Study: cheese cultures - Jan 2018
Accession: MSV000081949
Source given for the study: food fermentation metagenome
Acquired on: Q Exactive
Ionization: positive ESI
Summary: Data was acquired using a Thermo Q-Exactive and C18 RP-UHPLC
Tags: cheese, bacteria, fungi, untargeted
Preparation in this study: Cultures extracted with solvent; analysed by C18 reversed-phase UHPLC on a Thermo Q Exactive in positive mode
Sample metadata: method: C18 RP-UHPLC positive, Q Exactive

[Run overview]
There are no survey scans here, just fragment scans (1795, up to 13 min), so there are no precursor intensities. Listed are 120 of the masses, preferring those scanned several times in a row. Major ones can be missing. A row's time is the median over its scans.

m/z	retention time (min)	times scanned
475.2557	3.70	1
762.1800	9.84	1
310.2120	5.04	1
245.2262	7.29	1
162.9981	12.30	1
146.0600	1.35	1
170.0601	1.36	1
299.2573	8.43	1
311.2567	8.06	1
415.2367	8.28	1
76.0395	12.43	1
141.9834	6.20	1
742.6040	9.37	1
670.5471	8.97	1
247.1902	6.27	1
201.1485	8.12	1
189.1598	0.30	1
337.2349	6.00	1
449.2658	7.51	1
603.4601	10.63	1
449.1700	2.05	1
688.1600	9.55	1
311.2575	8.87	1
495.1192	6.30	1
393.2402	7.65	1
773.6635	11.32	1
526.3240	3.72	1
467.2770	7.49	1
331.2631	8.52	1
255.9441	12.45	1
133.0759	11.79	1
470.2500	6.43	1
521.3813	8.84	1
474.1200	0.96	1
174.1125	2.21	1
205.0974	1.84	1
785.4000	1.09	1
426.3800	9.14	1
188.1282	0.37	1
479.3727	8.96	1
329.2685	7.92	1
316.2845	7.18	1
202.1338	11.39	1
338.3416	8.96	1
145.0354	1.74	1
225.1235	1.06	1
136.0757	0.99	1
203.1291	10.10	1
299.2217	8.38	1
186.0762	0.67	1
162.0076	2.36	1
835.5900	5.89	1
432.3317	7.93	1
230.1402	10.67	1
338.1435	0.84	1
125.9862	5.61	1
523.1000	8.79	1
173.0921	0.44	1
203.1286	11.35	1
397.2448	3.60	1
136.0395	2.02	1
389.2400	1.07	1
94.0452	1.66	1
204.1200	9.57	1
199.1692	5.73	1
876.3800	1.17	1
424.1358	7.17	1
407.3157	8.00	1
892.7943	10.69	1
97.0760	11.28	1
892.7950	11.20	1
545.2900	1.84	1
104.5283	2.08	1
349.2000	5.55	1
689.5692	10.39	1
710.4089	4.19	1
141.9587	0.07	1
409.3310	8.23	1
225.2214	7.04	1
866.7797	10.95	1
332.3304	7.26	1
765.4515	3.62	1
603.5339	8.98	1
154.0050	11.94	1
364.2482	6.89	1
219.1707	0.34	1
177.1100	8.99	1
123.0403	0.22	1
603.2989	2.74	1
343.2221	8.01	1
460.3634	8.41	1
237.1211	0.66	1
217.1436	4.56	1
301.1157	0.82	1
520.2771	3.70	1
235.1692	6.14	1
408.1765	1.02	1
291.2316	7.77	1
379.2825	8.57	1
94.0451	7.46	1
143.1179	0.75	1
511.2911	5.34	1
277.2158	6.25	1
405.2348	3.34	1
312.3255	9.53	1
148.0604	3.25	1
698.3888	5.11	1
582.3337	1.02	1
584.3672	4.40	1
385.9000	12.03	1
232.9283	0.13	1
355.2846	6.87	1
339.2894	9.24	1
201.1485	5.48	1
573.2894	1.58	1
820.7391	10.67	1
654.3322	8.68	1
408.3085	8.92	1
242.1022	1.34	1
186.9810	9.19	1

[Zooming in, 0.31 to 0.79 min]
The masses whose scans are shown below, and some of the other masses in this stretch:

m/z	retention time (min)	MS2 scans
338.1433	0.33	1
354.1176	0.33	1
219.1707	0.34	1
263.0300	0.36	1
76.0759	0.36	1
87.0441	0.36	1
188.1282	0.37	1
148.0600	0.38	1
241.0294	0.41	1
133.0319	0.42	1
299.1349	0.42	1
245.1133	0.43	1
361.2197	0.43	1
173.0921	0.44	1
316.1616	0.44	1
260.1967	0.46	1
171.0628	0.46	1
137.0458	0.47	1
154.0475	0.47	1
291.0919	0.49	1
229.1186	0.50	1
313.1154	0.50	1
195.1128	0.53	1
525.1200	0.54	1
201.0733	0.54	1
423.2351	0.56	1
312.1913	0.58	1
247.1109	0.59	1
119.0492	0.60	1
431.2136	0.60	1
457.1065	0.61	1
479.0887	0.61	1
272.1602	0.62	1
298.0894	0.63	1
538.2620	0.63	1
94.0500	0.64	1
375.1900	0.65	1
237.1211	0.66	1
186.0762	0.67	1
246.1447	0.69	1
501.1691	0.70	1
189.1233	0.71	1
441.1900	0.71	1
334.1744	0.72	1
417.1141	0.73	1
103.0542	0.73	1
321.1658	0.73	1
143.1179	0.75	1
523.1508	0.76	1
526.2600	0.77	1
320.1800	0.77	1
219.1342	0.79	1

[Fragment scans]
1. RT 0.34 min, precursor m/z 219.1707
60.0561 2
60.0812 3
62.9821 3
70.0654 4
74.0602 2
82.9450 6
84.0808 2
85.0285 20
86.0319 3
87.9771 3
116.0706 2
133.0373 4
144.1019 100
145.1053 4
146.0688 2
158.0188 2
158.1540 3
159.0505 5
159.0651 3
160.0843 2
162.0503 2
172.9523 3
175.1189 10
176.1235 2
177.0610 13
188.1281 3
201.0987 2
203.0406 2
Low-mass fragments fit 144.1019 C7H14NO2+.

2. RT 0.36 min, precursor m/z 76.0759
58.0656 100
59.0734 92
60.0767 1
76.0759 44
[M+H]+ of C3H9NO, probably Trimethylamine N-oxide, C[N+](C)(C)[O-].
Peak formulas, by exact mass:
- 58.0656: C3H8N+ loss of H2O
- 76.0759: precursor
Possible structures for C3H9NO [M+H]+ (probability):
- 0.90 Trimethylamine N-oxide, C[N+](C)(C)[O-]
- 0.10 not listed

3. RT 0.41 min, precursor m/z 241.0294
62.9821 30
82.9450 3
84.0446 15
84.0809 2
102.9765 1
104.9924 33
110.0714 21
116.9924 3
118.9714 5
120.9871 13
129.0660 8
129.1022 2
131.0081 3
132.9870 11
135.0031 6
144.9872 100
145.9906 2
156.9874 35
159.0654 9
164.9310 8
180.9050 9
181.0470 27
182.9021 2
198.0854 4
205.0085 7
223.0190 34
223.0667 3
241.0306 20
Losses from the precursor: H2O to 223.0190. Low-mass fragments fit 84.0446 C4H6NO+.

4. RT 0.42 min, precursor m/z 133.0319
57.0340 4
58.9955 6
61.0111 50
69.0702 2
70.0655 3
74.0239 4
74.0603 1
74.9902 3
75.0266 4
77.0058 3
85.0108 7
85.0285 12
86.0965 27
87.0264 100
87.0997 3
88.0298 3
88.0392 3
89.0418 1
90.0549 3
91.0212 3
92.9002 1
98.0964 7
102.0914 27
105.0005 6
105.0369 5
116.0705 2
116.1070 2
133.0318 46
Losses from the precursor: CH2O2 to 87.0264, CH4S to 85.0285. Low-mass fragments fit 85.0285 C4H5O2+.

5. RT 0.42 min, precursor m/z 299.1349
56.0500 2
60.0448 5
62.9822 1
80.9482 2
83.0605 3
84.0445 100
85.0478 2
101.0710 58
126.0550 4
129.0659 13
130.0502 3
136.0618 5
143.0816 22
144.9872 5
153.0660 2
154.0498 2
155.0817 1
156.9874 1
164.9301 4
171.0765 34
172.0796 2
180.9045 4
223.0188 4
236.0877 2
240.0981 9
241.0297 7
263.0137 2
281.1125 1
Ion C12H19N4O5+, likely [M+H]+ of C12H18N4O5; structure open.
Peak formulas, by exact mass:
- 60.0448: C2H6NO+
- 84.0445: C4H6NO+
- 101.0710: C4H9N2O+
- 129.0659: C5H9N2O2+
- 143.0816: C6H11N2O2+
- 144.9872: C3HN2O5+
- 171.0765: C7H11N2O3+
- 240.0981: C10H14N3O4+ loss of C2H5NO
Possible structures for C12H18N4O5 [M+H]+ (probability):
- 0.16 CC(=O)NC(CCC(N)=O)C(=O)NC1CCC(=O)NC1=O (in silico)
- 0.03 CC(=O)NC(CCC(N)=O)C(=O)NC(=O)C1CCC(=O)N1 (in silico)
- 0.81 not listed

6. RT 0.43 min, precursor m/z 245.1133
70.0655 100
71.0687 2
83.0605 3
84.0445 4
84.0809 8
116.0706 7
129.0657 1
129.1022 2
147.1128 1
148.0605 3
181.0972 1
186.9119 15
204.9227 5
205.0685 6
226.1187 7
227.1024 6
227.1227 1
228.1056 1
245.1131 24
[M+H]+ of C10H16N2O5; a weak lead is Prolylglutamic acid, O=C(O)CCC(NC(=O)C1CCCN1)C(=O)O or something close to it.
Peak formulas, by exact mass:
- 70.0655: C4H8N+
- 84.0445: C4H6NO+
- 84.0809: C5H10N+
- 116.0706: C5H10NO2+
- 227.1024: C10H15N2O4+ loss of H2O
- 245.1131: precursor

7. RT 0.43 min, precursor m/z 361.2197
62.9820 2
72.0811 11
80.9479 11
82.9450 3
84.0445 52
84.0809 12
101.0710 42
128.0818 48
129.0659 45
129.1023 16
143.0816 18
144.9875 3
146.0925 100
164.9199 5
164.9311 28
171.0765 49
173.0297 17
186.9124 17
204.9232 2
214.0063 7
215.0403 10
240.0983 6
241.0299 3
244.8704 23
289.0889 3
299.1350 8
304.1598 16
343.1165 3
Low-mass fragments fit 171.0765 C7H11N2O3+, 146.0925 C5H12N3O2+, 143.0816 C6H11N2O2+, 129.1023 C6H13N2O+, 129.0659 C5H9N2O2+, 128.0818 C5H10N3O+, 101.0710 C4H9N2O+, 84.0809 C5H10N+, 84.0445 C4H6NO+, 72.0811 C4H10N+. Tentative formulas, best first: C14H29N6O5+ 0.17.

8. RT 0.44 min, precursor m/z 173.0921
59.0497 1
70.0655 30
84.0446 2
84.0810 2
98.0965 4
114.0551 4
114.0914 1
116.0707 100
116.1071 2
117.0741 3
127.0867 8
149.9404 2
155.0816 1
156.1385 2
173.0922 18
Likely Glycyl-L-proline, NCC(=O)N1CCCC1C(=O)O or a close isomer (C7H12N2O3, [M+H]+).
Peak formulas, by exact mass:
- 70.0655: C4H8N+
- 114.0551: C5H8NO2+ loss of C2H5NO
- 116.0707: C5H10NO2+ loss of C2H3NO
- 127.0867: C6H11N2O+ loss of CH2O2
- 173.0922: precursor

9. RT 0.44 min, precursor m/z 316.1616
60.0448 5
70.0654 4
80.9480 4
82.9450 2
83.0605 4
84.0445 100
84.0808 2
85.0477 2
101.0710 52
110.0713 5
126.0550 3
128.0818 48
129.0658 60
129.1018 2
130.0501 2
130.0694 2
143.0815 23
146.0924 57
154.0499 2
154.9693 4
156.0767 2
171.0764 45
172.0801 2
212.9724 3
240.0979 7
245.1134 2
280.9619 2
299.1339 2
[M+H]+ of C12H21N5O5; a weak lead is N2-Acetyl-glutaminyl-glutamamide, CC(=O)NC(CCC(N)=O)C(=O)NC(CCC(N)=O)C(N)=O or something close to it.
Peak formulas, by exact mass:
- 60.0448: C2H6NO+
- 70.0654: C4H8N+
- 84.0445: C4H6NO+
- 101.0710: C4H9N2O+
- 110.0713: C5H8N3+
- 128.0818: C5H10N3O+
- 129.0658: C5H9N2O2+
- 143.0815: C6H11N2O2+
- 146.0924: C5H12N3O2+
- 171.0764: C7H11N2O3+
- 240.0979: C10H14N3O4+ loss of C2H8N2O

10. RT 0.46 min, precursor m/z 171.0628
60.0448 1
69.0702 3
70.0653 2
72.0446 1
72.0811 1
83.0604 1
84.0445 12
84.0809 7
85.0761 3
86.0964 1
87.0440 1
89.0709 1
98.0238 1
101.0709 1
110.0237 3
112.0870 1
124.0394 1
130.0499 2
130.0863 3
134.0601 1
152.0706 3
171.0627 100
Low-mass fragments fit 130.0499 C5H8NO3+, 124.0394 C6H6NO2+, 110.0237 C5H4NO2+, 101.0709 C4H9N2O+, 98.0238 C4H4NO2+, 89.0709 C3H9N2O+, 87.0440 C4H7O2+, 69.0702 C5H9+, 60.0448 C2H6NO+.

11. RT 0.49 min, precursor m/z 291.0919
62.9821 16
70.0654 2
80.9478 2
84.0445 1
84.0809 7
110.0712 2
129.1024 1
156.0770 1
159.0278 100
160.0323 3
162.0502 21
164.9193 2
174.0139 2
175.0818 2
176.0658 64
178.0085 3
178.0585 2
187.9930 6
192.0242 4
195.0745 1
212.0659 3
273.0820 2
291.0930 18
Losses from the precursor: C5H7NO3 to 162.0502. Low-mass fragments fit 84.0809 C5H10N+.

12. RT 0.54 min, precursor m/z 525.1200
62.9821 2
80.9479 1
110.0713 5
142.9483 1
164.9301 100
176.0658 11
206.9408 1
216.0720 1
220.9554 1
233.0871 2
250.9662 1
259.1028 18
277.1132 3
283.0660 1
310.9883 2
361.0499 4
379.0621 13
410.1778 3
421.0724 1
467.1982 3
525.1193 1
Losses from the precursor: C6H10O4 to 379.0621. Low-mass fragments fit 110.0713 C5H8N3+.

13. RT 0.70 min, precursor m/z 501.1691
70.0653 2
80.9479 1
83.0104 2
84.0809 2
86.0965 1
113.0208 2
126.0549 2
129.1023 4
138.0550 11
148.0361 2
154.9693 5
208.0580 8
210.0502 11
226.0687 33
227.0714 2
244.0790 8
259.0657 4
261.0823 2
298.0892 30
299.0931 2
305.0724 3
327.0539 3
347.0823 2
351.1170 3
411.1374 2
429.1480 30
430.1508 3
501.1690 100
Likely (NAG)(anNAM)-None, CC(=O)NC1C(OC2C3COC(O3)C(NC(C)=O)C2OC(C)C(=O)O)OC(CO)C(O)C1O or a close isomer (C19H30N2O12, [M+Na]+).
Peak formulas, by exact mass:
- 70.0653: C4H8N+
- 83.0104: C2H4NaO2+
- 84.0809: C5H10N+
- 113.0208: C3H6NaO3+
- 126.0549: C6H8NO2+
- 129.1023: C6H13N2O+
- 138.0550: C7H8NO2+
- 148.0361: C6H7NNaO2+
- 154.9693: C2N2NaO5+
- 208.0580: C8H11NNaO4+
- 226.0687: C8H13NNaO5+
- 244.0790: C8H15NNaO6+
- 259.0657: C7H15O10+
- 261.0823: C7H17O10+
- 298.0892: C11H17NNaO7+
- 305.0724: C8H17O12+
- 327.0539: C8H16NaO12+
- 351.1170: C14H20N2NaO7+
- 411.1374: C16H24N2NaO9+ loss of C3H6O3
- 429.1480: C16H26N2NaO10+ loss of C3H4O2
- 501.1690: precursor
Possible structures for C19H30N2O12 [M+Na]+ (probability):
- 0.38 (NAG)(anNAM)-None, CC(=O)NC1C(OC2C3COC(O3)C(NC(C)=O)C2OC(C)C(=O)O)OC(CO)C(O)C1O
- 0.62 not listed

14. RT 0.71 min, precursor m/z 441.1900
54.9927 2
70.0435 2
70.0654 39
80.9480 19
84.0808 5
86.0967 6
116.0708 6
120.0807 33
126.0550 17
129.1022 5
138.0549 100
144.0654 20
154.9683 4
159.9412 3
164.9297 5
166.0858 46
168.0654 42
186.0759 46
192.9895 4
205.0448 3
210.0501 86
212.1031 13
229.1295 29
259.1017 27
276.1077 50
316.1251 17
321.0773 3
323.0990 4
Low-mass fragments fit 168.0654 C8H10NO3+, 144.0654 C6H10NO3+, 138.0549 C7H8NO2+, 129.1022 C6H13N2O+, 126.0550 C6H8NO2+, 120.0807 C8H10N+, 116.0708 C5H10NO2+, 86.0967 C5H12N+, 84.0808 C5H10N+, 70.0654 C4H8N+.

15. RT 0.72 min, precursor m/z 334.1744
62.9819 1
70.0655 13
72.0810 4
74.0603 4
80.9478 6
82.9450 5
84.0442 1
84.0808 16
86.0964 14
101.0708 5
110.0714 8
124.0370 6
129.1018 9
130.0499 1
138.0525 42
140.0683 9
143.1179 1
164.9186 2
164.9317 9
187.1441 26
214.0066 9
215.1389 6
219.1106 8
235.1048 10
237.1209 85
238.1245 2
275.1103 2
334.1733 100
Likely Val-pro-pro, CC(C)C(N)C(=O)N1CCCC1C(=O)N1CCCC1C(=O)O or a close isomer (C15H25N3O4, [M+Na]+).
Peak formulas, by exact mass:
- 70.0655: C4H8N+
- 72.0810: C4H10N+
- 74.0603: C3H8NO+
- 84.0808: C5H10N+
- 86.0964: C5H12N+
- 101.0708: C4H9N2O+
- 110.0714: C5H8N3+
- 124.0370: C4H7NNaO2+
- 129.1018: C6H13N2O+
- 138.0525: C5H9NNaO2+
- 140.0683: C5H11NNaO2+
- 187.1441: C9H19N2O2+
- 215.1389: C10H19N2O3+
- 219.1106: C10H16N2NaO2+
- 235.1048: C10H16N2NaO3+ loss of C5H9NO
- 237.1209: C10H18N2NaO3+ loss of C5H7NO
- 334.1733: precursor

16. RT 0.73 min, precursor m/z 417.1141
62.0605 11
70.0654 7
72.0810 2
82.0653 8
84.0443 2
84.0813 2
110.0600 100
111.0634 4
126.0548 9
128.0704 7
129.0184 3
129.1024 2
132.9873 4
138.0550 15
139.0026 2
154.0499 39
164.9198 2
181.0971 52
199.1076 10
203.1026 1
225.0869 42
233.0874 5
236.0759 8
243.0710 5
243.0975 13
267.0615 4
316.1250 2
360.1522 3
Tentative formulas, best first: C16H21N2O11+ 0.82. If right, neutral C16H20N2O11, [M+H]+. Assuming C16H21N2O11+: fragment formulas: 243.0975 C10H15N2O5+, 243.0710 C7H15O9+, 236.0759 C8H14NO7+, 225.0869 C10H13N2O4+, 199.1076 C9H15N2O3+, 181.0971 C9H13N2O2+, 154.0499 C7H8NO3+, 138.0550 C7H8NO2+, 132.9873 C2HN2O5+, 128.0704 C6H10NO2+, 126.0548 C6H8NO2+, 110.0600 C6H8NO+, 82.0653 C5H8N+, 70.0654 C4H8N+, 62.0605 C2H8NO+.

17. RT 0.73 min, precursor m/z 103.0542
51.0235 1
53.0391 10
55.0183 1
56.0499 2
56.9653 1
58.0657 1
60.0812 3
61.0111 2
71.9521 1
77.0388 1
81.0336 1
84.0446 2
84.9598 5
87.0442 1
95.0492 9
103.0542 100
The ion is C8H7+. This scan alone may not settle the call.

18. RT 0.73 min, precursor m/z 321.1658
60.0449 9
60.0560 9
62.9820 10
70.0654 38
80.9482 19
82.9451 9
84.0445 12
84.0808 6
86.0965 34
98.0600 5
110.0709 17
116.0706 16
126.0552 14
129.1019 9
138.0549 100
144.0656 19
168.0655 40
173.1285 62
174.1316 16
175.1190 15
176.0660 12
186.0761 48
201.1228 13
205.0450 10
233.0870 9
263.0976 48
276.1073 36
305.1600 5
Losses from the precursor: C2H7N to 276.1073. Low-mass fragments fit 173.1285 C8H17N2O2+, 144.0656 C6H10NO3+, 126.0552 C6H8NO2+, 116.0706 C5H10NO2+, 110.0709 C5H8N3+, 98.0600 C5H8NO+, 86.0965 C5H12N+, 84.0808 C5H10N+, 84.0445 C4H6NO+, 70.0654 C4H8N+, 60.0449 C2H6NO+.

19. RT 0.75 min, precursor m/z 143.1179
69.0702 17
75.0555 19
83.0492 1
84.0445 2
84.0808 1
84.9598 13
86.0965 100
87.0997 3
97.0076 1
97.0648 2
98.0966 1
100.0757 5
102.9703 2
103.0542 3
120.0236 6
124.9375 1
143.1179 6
Ion C7H15N2O+, likely [M+H]+ of C7H14N2O; structure open. Class: Carboxylic acids and derivatives.
Peak formulas, by exact mass:
- 69.0702: C5H9+ loss of C2H6N2O
- 75.0555: C2H7N2O+ loss of C5H8
- 86.0965: C5H12N+ loss of C2H3NO
- 100.0757: C5H10NO+ loss of C2H5N
- 143.1179: precursor

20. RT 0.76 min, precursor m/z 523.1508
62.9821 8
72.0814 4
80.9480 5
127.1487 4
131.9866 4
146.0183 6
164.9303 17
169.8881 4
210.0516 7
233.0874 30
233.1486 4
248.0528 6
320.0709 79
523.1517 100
Appears at about the same time as scan 13, and the two masses fit one molecule, C19H30N2O12, as [M+Na]+ there and [M+2Na-H]+ here. Going by this scan only: Losses from the precursor: C8H13NO5 to 320.0709. Low-mass fragments fit 127.1487 C9H19+, 72.0814 C4H10N+.

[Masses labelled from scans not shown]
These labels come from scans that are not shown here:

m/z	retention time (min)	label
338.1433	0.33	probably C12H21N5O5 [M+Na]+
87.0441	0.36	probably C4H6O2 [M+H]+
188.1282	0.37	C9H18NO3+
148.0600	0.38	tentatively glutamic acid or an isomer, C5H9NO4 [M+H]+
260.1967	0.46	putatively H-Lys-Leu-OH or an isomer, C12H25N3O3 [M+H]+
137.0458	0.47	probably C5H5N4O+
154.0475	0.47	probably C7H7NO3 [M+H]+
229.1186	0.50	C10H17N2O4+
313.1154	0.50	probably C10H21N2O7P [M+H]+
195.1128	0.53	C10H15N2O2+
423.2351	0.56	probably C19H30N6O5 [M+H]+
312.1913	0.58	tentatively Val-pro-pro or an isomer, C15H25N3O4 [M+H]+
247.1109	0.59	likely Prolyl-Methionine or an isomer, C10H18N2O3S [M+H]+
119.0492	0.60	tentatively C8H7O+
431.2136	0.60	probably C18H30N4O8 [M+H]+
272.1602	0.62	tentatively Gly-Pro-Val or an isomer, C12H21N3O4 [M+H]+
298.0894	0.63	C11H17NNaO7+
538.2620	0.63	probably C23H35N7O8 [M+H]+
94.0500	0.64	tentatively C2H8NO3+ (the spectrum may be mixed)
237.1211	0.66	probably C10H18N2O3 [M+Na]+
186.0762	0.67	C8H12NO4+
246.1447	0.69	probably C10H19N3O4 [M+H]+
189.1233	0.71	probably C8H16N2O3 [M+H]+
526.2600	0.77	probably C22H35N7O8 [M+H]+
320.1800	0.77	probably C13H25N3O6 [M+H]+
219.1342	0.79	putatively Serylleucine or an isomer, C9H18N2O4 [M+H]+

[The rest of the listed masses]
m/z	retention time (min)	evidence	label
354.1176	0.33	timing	probably [M+K]+ of the molecule that gives 338.1433 (C12H21N5O5)
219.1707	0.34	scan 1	no label
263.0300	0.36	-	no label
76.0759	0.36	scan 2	likely Trimethylamine N-oxide, C3H9NO [M+H]+
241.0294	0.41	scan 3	no label
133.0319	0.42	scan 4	no label
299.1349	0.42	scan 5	probably C12H18N4O5 [M+H]+
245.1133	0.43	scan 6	tentatively Prolylglutamic acid or an isomer, C10H16N2O5 [M+H]+
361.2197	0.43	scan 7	no label
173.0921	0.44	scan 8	likely Glycyl-L-proline or an isomer, C7H12N2O3 [M+H]+
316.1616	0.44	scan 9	tentatively N2-Acetyl-glutaminyl-glutamamide or an isomer, C12H21N5O5 [M+H]+
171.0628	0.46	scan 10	no label
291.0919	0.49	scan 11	no label
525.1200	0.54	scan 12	no label
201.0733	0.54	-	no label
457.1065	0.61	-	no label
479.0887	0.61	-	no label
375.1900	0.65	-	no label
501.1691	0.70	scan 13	likely (NAG)(anNAM)-None or an isomer, C19H30N2O12 [M+Na]+
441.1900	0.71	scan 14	no label
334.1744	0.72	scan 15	likely Val-pro-pro or an isomer, C15H25N3O4 [M+Na]+
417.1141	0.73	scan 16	no label
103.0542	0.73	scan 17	probably C8H7+
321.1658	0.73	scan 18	no label
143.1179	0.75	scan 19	probably C7H14N2O [M+H]+
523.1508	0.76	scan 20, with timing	probably [M+2Na-H]+ of the molecule that gives 501.1691 (likely (NAG)(anNAM)-None or an isomer)

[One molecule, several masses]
- At 0.33 min, 2 masses probably come from one molecule, C12H21N5O5: 338.1433 [M+Na]+ and 354.1176 [M+K]+.
- At 0.70 min, 2 masses probably come from one molecule, likely (NAG)(anNAM)-None or an isomer (C19H30N2O12): 501.1691 [M+Na]+ and 523.1508 [M+2Na-H]+.